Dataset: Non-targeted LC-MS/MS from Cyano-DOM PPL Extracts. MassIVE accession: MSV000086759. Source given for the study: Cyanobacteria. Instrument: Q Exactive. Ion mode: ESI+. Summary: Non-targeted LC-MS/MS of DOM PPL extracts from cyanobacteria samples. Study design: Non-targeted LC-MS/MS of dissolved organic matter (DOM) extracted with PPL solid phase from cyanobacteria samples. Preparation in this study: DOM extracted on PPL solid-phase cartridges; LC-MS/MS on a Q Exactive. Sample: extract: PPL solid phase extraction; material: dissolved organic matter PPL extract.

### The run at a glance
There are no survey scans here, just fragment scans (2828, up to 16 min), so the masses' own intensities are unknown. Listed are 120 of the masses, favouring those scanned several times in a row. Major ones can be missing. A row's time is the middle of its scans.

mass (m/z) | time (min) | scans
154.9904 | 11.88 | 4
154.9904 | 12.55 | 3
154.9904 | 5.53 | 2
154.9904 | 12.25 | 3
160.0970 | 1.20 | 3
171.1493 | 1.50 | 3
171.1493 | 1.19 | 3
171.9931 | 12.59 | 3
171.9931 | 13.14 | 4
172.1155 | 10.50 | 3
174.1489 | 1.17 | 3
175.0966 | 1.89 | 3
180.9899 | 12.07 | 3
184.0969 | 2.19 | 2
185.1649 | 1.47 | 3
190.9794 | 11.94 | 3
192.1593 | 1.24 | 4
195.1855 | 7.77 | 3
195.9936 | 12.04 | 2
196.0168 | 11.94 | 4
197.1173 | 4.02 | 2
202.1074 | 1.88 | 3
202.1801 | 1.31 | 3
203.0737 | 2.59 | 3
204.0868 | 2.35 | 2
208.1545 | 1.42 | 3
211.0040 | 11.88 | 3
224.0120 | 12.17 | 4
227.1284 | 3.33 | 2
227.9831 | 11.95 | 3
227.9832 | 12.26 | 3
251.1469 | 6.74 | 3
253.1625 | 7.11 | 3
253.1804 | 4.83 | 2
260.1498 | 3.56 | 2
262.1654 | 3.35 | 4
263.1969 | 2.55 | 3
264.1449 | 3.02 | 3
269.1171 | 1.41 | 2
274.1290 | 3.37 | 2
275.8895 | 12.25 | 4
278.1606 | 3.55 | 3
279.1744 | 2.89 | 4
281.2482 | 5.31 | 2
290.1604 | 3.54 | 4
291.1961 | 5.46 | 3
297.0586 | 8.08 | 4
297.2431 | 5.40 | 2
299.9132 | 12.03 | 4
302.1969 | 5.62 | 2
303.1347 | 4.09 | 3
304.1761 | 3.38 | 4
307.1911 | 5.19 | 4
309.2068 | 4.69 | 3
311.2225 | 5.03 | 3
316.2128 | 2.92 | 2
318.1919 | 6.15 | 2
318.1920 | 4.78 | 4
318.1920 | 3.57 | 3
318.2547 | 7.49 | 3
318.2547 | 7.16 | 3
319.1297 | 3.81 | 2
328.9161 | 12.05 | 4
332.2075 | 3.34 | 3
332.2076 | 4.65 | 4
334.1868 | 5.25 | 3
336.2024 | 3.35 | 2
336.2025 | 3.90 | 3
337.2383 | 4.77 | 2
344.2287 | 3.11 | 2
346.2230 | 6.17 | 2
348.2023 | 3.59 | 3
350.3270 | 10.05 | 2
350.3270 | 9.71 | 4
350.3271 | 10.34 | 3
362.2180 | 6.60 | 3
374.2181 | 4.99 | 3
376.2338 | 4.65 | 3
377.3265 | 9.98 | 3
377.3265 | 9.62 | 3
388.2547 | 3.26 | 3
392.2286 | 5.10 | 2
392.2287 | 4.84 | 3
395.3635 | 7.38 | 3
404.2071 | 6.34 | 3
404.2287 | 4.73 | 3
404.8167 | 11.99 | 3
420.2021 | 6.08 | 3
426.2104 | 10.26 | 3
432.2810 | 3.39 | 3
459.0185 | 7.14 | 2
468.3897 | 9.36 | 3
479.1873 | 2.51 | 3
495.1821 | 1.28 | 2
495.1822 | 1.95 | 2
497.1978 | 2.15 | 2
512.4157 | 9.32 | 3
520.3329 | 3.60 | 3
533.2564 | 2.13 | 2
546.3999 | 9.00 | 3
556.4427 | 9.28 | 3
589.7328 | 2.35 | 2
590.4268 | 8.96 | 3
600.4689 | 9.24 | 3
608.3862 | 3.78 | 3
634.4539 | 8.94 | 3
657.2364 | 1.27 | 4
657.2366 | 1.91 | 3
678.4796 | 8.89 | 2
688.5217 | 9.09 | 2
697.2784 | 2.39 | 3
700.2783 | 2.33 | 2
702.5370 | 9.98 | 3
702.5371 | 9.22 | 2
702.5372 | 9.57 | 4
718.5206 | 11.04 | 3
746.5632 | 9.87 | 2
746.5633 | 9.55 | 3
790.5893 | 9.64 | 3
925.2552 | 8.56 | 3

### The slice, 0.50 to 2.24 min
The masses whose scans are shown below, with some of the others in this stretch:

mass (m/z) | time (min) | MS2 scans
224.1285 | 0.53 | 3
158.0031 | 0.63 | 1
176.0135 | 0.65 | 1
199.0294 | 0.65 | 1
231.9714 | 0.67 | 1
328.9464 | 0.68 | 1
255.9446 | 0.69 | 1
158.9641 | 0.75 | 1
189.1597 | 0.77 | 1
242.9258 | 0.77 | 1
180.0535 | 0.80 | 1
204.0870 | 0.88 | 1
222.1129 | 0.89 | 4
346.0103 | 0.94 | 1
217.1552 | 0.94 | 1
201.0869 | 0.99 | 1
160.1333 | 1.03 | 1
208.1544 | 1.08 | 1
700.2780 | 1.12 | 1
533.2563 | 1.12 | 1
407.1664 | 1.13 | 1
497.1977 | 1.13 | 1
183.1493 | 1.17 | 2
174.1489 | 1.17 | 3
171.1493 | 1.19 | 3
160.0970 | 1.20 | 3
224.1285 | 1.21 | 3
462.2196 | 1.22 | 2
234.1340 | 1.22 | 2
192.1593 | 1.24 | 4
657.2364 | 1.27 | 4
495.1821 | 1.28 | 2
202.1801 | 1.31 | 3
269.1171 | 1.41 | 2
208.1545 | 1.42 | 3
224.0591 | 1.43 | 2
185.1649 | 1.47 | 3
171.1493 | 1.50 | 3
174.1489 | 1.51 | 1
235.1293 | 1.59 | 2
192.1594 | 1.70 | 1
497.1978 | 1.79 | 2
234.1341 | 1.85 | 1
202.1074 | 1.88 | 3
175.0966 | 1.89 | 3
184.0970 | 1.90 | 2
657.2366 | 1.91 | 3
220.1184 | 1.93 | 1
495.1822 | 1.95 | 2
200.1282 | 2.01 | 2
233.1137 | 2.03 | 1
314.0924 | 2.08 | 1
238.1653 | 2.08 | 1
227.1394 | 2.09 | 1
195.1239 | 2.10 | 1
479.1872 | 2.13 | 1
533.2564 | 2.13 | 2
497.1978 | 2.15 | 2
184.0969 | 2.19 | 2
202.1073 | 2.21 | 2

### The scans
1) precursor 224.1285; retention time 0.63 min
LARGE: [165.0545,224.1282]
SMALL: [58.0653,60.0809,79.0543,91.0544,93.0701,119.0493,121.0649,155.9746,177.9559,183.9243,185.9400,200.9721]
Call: Ion formula C12H18NO3+; adduct and structure open. Confidence 1.00.
Fragment ions: 58.0653 = C3H8N+ | 60.0809 = C3H10N+ | 79.0543 = C6H7+ | 91.0544 = C7H7+ | 93.0701 = C7H9+ | 119.0493 = C8H7O+ | 121.0649 = C8H9O+ | 165.0545 = C9H9O3+ | 224.1282 = precursor

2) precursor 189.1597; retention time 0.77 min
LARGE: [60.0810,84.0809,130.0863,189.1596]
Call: Ion formula C9H21N2O2+; adduct and structure open. Confidence 1.00. Class: Carboxylic acids and derivatives.
Fragment ions: 60.0810 = C3H10N+ | 84.0809 = C5H10N+ | 130.0863 = C6H12NO2+ | 189.1596 = precursor

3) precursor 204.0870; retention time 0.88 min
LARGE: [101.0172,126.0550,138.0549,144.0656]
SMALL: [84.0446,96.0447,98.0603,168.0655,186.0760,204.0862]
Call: Ion formula C8H14NO5+; adduct and structure open. Confidence 1.00. Class: Organooxygen compounds.
Fragment ions: 84.0446 = C4H6NO+ | 96.0447 = C5H6NO+ | 98.0603 = C5H8NO+ | 126.0550 = C6H8NO2+ | 138.0549 = C7H8NO2+ | 144.0656 = C6H10NO3+ | 168.0655 = C8H10NO3+ | 186.0760 = C8H12NO4+ | 204.0862 = precursor

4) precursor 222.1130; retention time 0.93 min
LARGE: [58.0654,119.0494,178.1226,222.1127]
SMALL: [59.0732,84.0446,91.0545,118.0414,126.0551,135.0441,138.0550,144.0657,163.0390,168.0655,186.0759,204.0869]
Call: Ion formula C12H16NO3+; adduct and structure open. Confidence 1.00.
Chance of each structure for C12H16NO3 [M]+: C[N+](C)(C)CC(=O)c1ccc(C(=O)O)cc1 (in silico), p=0.09 | C[N+](C)(C)C(C(=O)O)C(=O)c1ccccc1 (in silico), p=0.07 | none of these, p=0.84
Fragment ions: 58.0654 = C3H8N+ | 84.0446 = C4H6NO+ | 91.0545 = C7H7+ | 119.0494 = C8H7O+ | 126.0551 = C6H8NO2+ | 135.0441 = C8H7O2+ | 138.0550 = C7H8NO2+ | 144.0657 = C6H10NO3+ | 163.0390 = C9H7O3+ | 168.0655 = C8H10NO3+ | 178.1226 = C11H16NO+ | 222.1127 = precursor

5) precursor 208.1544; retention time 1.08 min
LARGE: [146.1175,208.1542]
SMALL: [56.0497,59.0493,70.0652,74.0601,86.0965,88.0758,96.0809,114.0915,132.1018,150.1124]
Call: Ion formula C9H22NO4+; adduct and structure open. Confidence 1.00.
Chance of each structure for C9H22NO4 [M]+: tris(2-hydroxyethyl)-(2-hydroxypropyl)azanium, CC(O)C[N+](CCO)(CCO)CCO, p=0.19 | none of these, p=0.81
Fragment ions: 56.0497 = C3H6N+ | 59.0493 = C3H7O+ | 70.0652 = C4H8N+ | 74.0601 = C3H8NO+ | 86.0965 = C5H12N+ | 88.0758 = C4H10NO+ | 96.0809 = C6H10N+ | 114.0915 = C6H12NO+ | 132.1018 = C6H14NO2+ | 146.1175 = C7H16NO2+ | 150.1124 = C6H16NO3+ | 208.1542 = precursor

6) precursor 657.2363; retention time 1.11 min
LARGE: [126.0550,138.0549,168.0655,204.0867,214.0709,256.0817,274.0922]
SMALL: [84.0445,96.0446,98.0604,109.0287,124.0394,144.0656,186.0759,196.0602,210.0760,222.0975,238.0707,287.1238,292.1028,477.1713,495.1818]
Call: Ion formula C25H41N2O18+; adduct and structure open. Confidence 1.00. Class: Organooxygen compounds.
Fragment ions: 84.0445 = C4H6NO+ | 96.0446 = C5H6NO+ | 98.0604 = C5H8NO+ | 109.0287 = C6H5O2+ | 124.0394 = C6H6NO2+ | 126.0550 = C6H8NO2+ | 138.0549 = C7H8NO2+ | 144.0656 = C6H10NO3+ | 168.0655 = C8H10NO3+ | 186.0759 = C8H12NO4+ | 196.0602 = C9H10NO4+ | 204.0867 = C8H14NO5+ | 210.0760 = C10H12NO4+ | 214.0709 = C9H12NO5+ | 222.0975 = C8H16NO6+ | 238.0707 = C11H12NO5+ | 256.0817 = C11H14NO6+ | 274.0922 = C11H16NO7+ | 287.1238 = C12H19N2O6+ | 292.1028 = C11H18NO8+ | 477.1713 = C19H29N2O12+ | 495.1818 = C19H31N2O13+

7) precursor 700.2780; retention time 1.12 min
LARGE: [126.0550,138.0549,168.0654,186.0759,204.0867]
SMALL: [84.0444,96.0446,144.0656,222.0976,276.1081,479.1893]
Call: Likely formula C27H45N3O18 ([M+H]+, ion C27H46N3O18+). Confidence 0.99. Class: Organooxygen compounds.
Chance of each structure for C27H45N3O18 [M+H]+: CC(=O)NC1C(O)OC(CO)C(OC2OC(CO)C(OC3OC(CO)C(O)C(O)C3NC(C)=O)C(OC(C)C(=O)O)C2NC(C)=O)C1O, p=0.47 | none of these, p=0.53
Fragment ions: 84.0444 = C4H6NO+ | 96.0446 = C5H6NO+ | 126.0550 = C6H8NO2+ | 138.0549 = C7H8NO2+ | 144.0656 = C6H10NO3+ | 168.0654 = C8H10NO3+ | 186.0759 = C8H12NO4+ | 204.0867 = C8H14NO5+ | 222.0976 = C8H16NO6+ | 276.1081 = C11H18NO7+

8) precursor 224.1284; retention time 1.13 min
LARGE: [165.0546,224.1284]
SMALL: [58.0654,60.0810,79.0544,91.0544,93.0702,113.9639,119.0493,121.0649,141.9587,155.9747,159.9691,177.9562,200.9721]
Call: Ion formula C12H18NO3+; adduct and structure open. Confidence 1.00.
Fragment ions: 58.0654 = C3H8N+ | 60.0810 = C3H10N+ | 79.0544 = C6H7+ | 91.0544 = C7H7+ | 93.0702 = C7H9+ | 119.0493 = C8H7O+ | 121.0649 = C8H9O+ | 165.0546 = C9H9O3+ | 224.1284 = precursor

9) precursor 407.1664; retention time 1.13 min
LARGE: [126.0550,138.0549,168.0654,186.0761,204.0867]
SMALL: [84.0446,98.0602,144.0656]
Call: Ion formula C16H27N2O10+; adduct and structure open. Confidence 1.00. Class: Organooxygen compounds.
Fragment ions: 84.0446 = C4H6NO+ | 98.0602 = C5H8NO+ | 126.0550 = C6H8NO2+ | 138.0549 = C7H8NO2+ | 144.0656 = C6H10NO3+ | 168.0654 = C8H10NO3+ | 186.0761 = C8H12NO4+ | 204.0867 = C8H14NO5+

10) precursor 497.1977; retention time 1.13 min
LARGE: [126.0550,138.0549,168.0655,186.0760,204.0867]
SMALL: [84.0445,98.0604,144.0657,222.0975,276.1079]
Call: Putatively (NAG)(NAM)-None (C19H32N2O13, [M+H]+): CC(=O)NC1C(OC2C(CO)OC(O)C(NC(C)=O)C2OC(C)C(=O)O)OC(CO)C(O)C1O. (Organic oxygen compounds > Organooxygen compounds).
Fragment ions: 84.0445 = C4H6NO+ | 98.0604 = C5H8NO+ | 126.0550 = C6H8NO2+ | 138.0549 = C7H8NO2+ | 144.0657 = C6H10NO3+ | 168.0655 = C8H10NO3+ | 186.0760 = C8H12NO4+ | 204.0867 = C8H14NO5+ HexNAc oxonium | 276.1079 = C11H18NO7+

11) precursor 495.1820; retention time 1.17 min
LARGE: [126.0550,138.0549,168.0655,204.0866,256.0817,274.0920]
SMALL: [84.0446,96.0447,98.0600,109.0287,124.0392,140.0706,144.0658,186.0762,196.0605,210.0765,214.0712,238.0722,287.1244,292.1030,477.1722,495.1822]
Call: Ion formula C19H31N2O13+; adduct and structure open. Confidence 0.99. Class: Organooxygen compounds.
Fragment ions: 84.0446 = C4H6NO+ | 96.0447 = C5H6NO+ | 98.0600 = C5H8NO+ | 109.0287 = C6H5O2+ | 124.0392 = C6H6NO2+ | 126.0550 = C6H8NO2+ | 138.0549 = C7H8NO2+ | 140.0706 = C7H10NO2+ | 144.0658 = C6H10NO3+ | 168.0655 = C8H10NO3+ | 186.0762 = C8H12NO4+ | 196.0605 = C9H10NO4+ | 204.0866 = C8H14NO5+ | 210.0765 = C10H12NO4+ | 214.0712 = C9H12NO5+ | 238.0722 = C11H12NO5+ | 256.0817 = C11H14NO6+ | 274.0920 = C11H16NO7+ | 287.1244 = C12H19N2O6+ | 292.1030 = C11H18NO8+ | 477.1722 = C19H29N2O12+ | 495.1822 = precursor

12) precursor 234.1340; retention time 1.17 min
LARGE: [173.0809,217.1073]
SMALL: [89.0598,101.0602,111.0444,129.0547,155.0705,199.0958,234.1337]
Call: Ion formula C10H20NO5+; adduct and structure open. Confidence 1.00.
Fragment ions: 89.0598 = C4H9O2+ | 101.0602 = C5H9O2+ | 111.0444 = C6H7O2+ | 129.0547 = C6H9O3+ | 155.0705 = C8H11O3+ | 173.0809 = C8H13O4+ | 199.0958 = C10H15O4+ | 217.1073 = C10H17O5+ | 234.1337 = precursor

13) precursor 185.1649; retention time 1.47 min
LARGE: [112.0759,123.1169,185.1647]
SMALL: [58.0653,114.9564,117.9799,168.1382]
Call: Ion formula C10H21N2O+; adduct and structure open. Confidence 1.00.
Fragment ions: 58.0653 = C3H8N+ | 112.0759 = C6H10NO+ | 123.1169 = C9H15+ | 168.1382 = C10H18NO+ | 185.1647 = precursor

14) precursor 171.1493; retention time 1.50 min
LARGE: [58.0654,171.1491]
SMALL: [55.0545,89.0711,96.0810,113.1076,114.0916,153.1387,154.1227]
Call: Likely formula C9H18N2O ([M+H]+, ion C9H19N2O+). Confidence 0.98.
Chance of each structure for C9H18N2O [M+H]+: CC1(C)CC(=NO)CC(C)(C)N1, p=0.38 | none of these, p=0.62
Fragment ions: 55.0545 = C4H7+ | 58.0654 = C3H8N+ | 89.0711 = C3H9N2O+ | 96.0810 = C6H10N+ | 113.1076 = C6H13N2+ | 114.0916 = C6H12NO+ | 153.1387 = C9H17N2+ | 154.1227 = C9H16NO+ | 171.1491 = precursor

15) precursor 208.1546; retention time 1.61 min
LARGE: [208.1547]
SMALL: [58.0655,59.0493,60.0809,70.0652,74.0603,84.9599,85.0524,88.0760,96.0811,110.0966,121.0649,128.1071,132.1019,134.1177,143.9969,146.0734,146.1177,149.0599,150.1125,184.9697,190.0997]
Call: Ion formula C9H22NO4+; adduct and structure open. Confidence 0.93.
Fragment ions: 58.0655 = C3H8N+ | 59.0493 = C3H7O+ | 60.0809 = C3H10N+ | 70.0652 = C4H8N+ | 74.0603 = C3H8NO+ | 88.0760 = C4H10NO+ | 96.0811 = C6H10N+ | 110.0966 = C7H12N+ | 128.1071 = C7H14NO+ | 132.1019 = C6H14NO2+ | 134.1177 = C6H16NO2+ | 146.1177 = C7H16NO2+ | 150.1125 = C6H16NO3+ | 208.1547 = precursor

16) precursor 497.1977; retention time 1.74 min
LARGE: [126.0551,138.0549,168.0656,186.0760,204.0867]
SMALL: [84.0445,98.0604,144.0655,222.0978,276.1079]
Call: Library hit: (NAG)(NAM)-None; C19H32N2O13; [M+H]+; CC(=O)NC1C(OC2C(CO)OC(O)C(NC(C)=O)C2OC(C)C(=O)O)OC(CO)C(O)C1O.
Fragment ions: 84.0445 = C4H6NO+ | 98.0604 = C5H8NO+ | 126.0551 = C6H8NO2+ | 138.0549 = C7H8NO2+ | 144.0655 = C6H10NO3+ | 168.0656 = C8H10NO3+ | 186.0760 = C8H12NO4+ | 204.0867 = C8H14NO5+ HexNAc oxonium | 276.1079 = C11H18NO7+

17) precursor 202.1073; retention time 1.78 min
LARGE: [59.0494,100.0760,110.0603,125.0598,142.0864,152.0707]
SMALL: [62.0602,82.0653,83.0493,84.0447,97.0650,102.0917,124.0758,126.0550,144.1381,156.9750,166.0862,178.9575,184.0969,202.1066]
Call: Ion formula C9H16NO4+; adduct and structure open. Confidence 0.93.
Fragment ions: 59.0494 = C3H7O+ | 62.0602 = C2H8NO+ | 82.0653 = C5H8N+ | 83.0493 = C5H7O+ | 84.0447 = C4H6NO+ | 97.0650 = C6H9O+ | 100.0760 = C5H10NO+ | 102.0917 = C5H12NO+ | 110.0603 = C6H8NO+ | 124.0758 = C7H10NO+ | 125.0598 = C7H9O2+ | 126.0550 = C6H8NO2+ | 142.0864 = C7H12NO2+ | 152.0707 = C8H10NO2+ | 166.0862 = C9H12NO2+ | 184.0969 = C9H14NO3+ | 202.1066 = precursor

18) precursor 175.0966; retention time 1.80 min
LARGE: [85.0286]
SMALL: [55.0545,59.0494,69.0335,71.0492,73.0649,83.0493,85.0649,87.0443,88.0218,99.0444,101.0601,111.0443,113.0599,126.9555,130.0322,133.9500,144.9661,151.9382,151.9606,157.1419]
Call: Ion formula C8H15O4+; adduct and structure open. Confidence 1.00.
Fragment ions: 55.0545 = C4H7+ | 59.0494 = C3H7O+ | 69.0335 = C4H5O+ | 71.0492 = C4H7O+ | 73.0649 = C4H9O+ | 83.0493 = C5H7O+ | 85.0286 = C4H5O2+ | 85.0649 = C5H9O+ | 87.0443 = C4H7O2+ | 99.0444 = C5H7O2+ | 101.0601 = C5H9O2+ | 111.0443 = C6H7O2+ | 113.0599 = C6H9O2+

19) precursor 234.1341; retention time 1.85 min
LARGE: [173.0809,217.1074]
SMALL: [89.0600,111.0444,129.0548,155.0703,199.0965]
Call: Ion formula C10H20NO5+; adduct and structure open. Confidence 1.00.
Fragment ions: 89.0600 = C4H9O2+ | 111.0444 = C6H7O2+ | 129.0548 = C6H9O3+ | 155.0703 = C8H11O3+ | 173.0809 = C8H13O4+ | 199.0965 = C10H15O4+ | 217.1074 = C10H17O5+

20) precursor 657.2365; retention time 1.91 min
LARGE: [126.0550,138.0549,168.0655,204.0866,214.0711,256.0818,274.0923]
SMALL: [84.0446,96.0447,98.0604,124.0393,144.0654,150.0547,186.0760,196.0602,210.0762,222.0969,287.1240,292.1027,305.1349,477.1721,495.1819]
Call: Ion formula C25H41N2O18+; adduct and structure open. Confidence 1.00.
Fragment ions: 84.0446 = C4H6NO+ | 96.0447 = C5H6NO+ | 98.0604 = C5H8NO+ | 124.0393 = C6H6NO2+ | 126.0550 = C6H8NO2+ | 138.0549 = C7H8NO2+ | 144.0654 = C6H10NO3+ | 150.0547 = C8H8NO2+ | 168.0655 = C8H10NO3+ | 186.0760 = C8H12NO4+ | 196.0602 = C9H10NO4+ | 204.0866 = C8H14NO5+ | 210.0762 = C10H12NO4+ | 214.0711 = C9H12NO5+ | 222.0969 = C8H16NO6+ | 256.0818 = C11H14NO6+ | 274.0923 = C11H16NO7+ | 287.1240 = C12H19N2O6+ | 292.1027 = C11H18NO8+ | 305.1349 = C12H21N2O7+ | 477.1721 = C19H29N2O12+ | 495.1819 = C19H31N2O13+

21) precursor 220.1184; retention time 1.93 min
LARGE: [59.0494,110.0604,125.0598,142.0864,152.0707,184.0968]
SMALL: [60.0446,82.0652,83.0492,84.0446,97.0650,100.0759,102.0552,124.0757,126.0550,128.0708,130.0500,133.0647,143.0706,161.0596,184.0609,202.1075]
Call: Likely formula C9H17NO5 ([M+H]+, ion C9H18NO5+). Confidence 1.00. Class: Organooxygen compounds.
Chance of each structure for C9H17NO5 [M+H]+: N-(2,4-dihydroxy-5-methoxy-6-methyloxan-3-yl)acetamide, COC1C(C)OC(O)C(NC(C)=O)C1O, p=0.25 | COC1C(O)OC(C)C(NC(C)=O)C1O, p=0.08 | none of these, p=0.67
Fragment ions: 59.0494 = C3H7O+ | 60.0446 = C2H6NO+ | 82.0652 = C5H8N+ | 83.0492 = C5H7O+ | 84.0446 = C4H6NO+ | 97.0650 = C6H9O+ | 100.0759 = C5H10NO+ | 102.0552 = C4H8NO2+ | 110.0604 = C6H8NO+ | 124.0757 = C7H10NO+ | 125.0598 = C7H9O2+ | 126.0550 = C6H8NO2+ | 128.0708 = C6H10NO2+ | 130.0500 = C5H8NO3+ | 142.0864 = C7H12NO2+ | 143.0706 = C7H11O3+ | 152.0707 = C8H10NO2+ | 184.0968 = C9H14NO3+ | 202.1075 = C9H16NO4+

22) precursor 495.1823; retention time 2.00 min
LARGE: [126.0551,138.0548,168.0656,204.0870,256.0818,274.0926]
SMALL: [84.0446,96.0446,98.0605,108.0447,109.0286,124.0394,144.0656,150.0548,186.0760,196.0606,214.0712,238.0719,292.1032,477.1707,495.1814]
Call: Ion formula C19H31N2O13+; adduct and structure open. Confidence 0.99. Class: Organooxygen compounds.
Fragment ions: 84.0446 = C4H6NO+ | 96.0446 = C5H6NO+ | 98.0605 = C5H8NO+ | 108.0447 = C6H6NO+ | 109.0286 = C6H5O2+ | 124.0394 = C6H6NO2+ | 126.0551 = C6H8NO2+ | 138.0548 = C7H8NO2+ | 144.0656 = C6H10NO3+ | 150.0548 = C8H8NO2+ | 168.0656 = C8H10NO3+ | 186.0760 = C8H12NO4+ | 196.0606 = C9H10NO4+ | 204.0870 = C8H14NO5+ | 214.0712 = C9H12NO5+ | 238.0719 = C11H12NO5+ | 256.0818 = C11H14NO6+ | 274.0926 = C11H16NO7+ | 292.1032 = C11H18NO8+ | 477.1707 = C19H29N2O12+ | 495.1814 = precursor

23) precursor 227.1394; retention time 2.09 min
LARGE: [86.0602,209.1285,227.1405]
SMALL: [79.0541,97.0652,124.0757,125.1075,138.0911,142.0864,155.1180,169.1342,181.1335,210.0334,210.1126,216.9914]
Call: Ion formula C11H19N2O3+; adduct and structure open. Confidence 0.99.
Fragment ions: 79.0541 = C6H7+ | 86.0602 = C4H8NO+ | 97.0652 = C6H9O+ | 124.0757 = C7H10NO+ | 125.1075 = C7H13N2+ | 138.0911 = C8H12NO+ | 142.0864 = C7H12NO2+ | 155.1180 = C8H15N2O+ | 169.1342 = C9H17N2O+ | 181.1335 = C10H17N2O+ | 209.1285 = C11H17N2O2+ | 210.1126 = C11H16NO3+ | 227.1405 = precursor

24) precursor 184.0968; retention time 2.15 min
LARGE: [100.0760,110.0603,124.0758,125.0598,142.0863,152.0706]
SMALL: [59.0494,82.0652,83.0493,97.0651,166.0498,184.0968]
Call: Ion formula C9H14NO3+; adduct and structure open. Confidence 0.99.
Fragment ions: 59.0494 = C3H7O+ | 82.0652 = C5H8N+ | 83.0493 = C5H7O+ | 97.0651 = C6H9O+ | 100.0760 = C5H10NO+ | 110.0603 = C6H8NO+ | 124.0758 = C7H10NO+ | 125.0598 = C7H9O2+ | 142.0863 = C7H12NO2+ | 152.0706 = C8H10NO2+ | 184.0968 = precursor

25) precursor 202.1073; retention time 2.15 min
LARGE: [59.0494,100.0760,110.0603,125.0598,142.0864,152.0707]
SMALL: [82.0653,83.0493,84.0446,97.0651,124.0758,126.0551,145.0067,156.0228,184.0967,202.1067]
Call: Ion formula C9H16NO4+; adduct and structure open. Confidence 0.93.
Fragment ions: 59.0494 = C3H7O+ | 82.0653 = C5H8N+ | 83.0493 = C5H7O+ | 84.0446 = C4H6NO+ | 97.0651 = C6H9O+ | 100.0760 = C5H10NO+ | 110.0603 = C6H8NO+ | 124.0758 = C7H10NO+ | 125.0598 = C7H9O2+ | 126.0551 = C6H8NO2+ | 142.0864 = C7H12NO2+ | 152.0707 = C8H10NO2+ | 184.0967 = C9H14NO3+ | 202.1067 = precursor

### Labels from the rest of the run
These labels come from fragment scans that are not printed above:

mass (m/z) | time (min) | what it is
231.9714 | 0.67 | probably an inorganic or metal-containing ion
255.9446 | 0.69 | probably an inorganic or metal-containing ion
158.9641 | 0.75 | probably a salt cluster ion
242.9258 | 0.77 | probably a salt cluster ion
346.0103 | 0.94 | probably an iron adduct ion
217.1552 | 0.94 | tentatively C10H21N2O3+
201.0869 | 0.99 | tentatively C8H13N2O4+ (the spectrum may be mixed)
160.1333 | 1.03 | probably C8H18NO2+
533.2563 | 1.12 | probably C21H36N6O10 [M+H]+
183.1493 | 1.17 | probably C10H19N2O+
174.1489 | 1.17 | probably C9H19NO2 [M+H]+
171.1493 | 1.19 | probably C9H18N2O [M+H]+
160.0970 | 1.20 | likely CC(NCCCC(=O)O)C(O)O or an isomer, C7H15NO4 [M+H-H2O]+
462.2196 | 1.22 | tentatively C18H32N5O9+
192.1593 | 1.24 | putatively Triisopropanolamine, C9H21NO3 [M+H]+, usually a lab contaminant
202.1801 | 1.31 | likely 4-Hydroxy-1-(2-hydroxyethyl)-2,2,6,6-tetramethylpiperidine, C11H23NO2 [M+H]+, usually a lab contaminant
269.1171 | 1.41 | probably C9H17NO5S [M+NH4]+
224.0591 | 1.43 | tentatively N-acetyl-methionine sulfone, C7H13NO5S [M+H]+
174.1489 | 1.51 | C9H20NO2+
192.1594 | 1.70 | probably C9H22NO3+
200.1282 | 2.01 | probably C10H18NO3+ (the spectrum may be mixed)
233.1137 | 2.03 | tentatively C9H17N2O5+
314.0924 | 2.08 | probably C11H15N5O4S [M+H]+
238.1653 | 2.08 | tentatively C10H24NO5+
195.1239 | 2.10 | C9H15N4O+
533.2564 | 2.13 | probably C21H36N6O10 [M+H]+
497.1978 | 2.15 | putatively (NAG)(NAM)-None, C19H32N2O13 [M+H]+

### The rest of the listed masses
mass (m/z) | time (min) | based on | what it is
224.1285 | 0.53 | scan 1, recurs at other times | C12H18NO3+ (perhaps background, or a peak's tail)
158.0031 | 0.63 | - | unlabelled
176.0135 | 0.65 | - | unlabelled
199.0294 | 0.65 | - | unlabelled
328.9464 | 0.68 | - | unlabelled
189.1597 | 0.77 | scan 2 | C9H21N2O2+
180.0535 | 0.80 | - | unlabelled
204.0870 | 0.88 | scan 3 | C8H14NO5+
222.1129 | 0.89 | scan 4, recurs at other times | C12H16NO3+ (perhaps background, or a peak's tail)
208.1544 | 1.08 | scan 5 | C9H22NO4+
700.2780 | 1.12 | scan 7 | probably C27H45N3O18 [M+H]+
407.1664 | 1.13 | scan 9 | C16H27N2O10+
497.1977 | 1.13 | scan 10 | putatively (NAG)(NAM)-None, C19H32N2O13 [M+H]+
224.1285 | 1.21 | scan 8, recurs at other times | C12H18NO3+ (perhaps background, or a peak's tail)
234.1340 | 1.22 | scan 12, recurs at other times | C10H20NO5+ (perhaps background, or a peak's tail)
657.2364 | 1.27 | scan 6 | C25H41N2O18+
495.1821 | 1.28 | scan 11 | C19H31N2O13+
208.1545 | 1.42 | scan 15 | C9H22NO4+
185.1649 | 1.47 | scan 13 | C10H21N2O+
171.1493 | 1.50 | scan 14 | probably C9H18N2O [M+H]+
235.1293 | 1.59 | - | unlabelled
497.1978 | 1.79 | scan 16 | putatively (NAG)(NAM)-None, C19H32N2O13 [M+H]+
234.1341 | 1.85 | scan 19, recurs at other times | C10H20NO5+ (perhaps background, or a peak's tail)
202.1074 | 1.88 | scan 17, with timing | probably [M+H-H2O]+ of the molecule that gives 220.1184 (C9H17NO5)
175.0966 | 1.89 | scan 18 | C8H15O4+
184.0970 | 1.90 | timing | probably [M+H-2H2O]+ of the molecule that gives 220.1184 (C9H17NO5)
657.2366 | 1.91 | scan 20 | C25H41N2O18+
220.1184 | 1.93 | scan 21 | probably C9H17NO5 [M+H]+
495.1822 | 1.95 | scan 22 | C19H31N2O13+
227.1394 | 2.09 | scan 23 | C11H19N2O3+
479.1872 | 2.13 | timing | probably [M+H-H2O]+ of the molecule that gives 497.1978 (putatively (NAG)(NAM)-None)
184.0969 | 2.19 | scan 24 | C9H14NO3+
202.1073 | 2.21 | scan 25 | C9H16NO4+

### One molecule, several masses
- At 1.93 min, 3 masses probably come from one molecule, C9H17NO5: 220.1184 [M+H]+, 202.1074 [M+H-H2O]+ and 184.0970 [M+H-2H2O]+.
- At 2.15 min, 2 masses probably come from one molecule, putatively (NAG)(NAM)-None (C19H32N2O13): 497.1978 [M+H]+ and 479.1872 [M+H-H2O]+.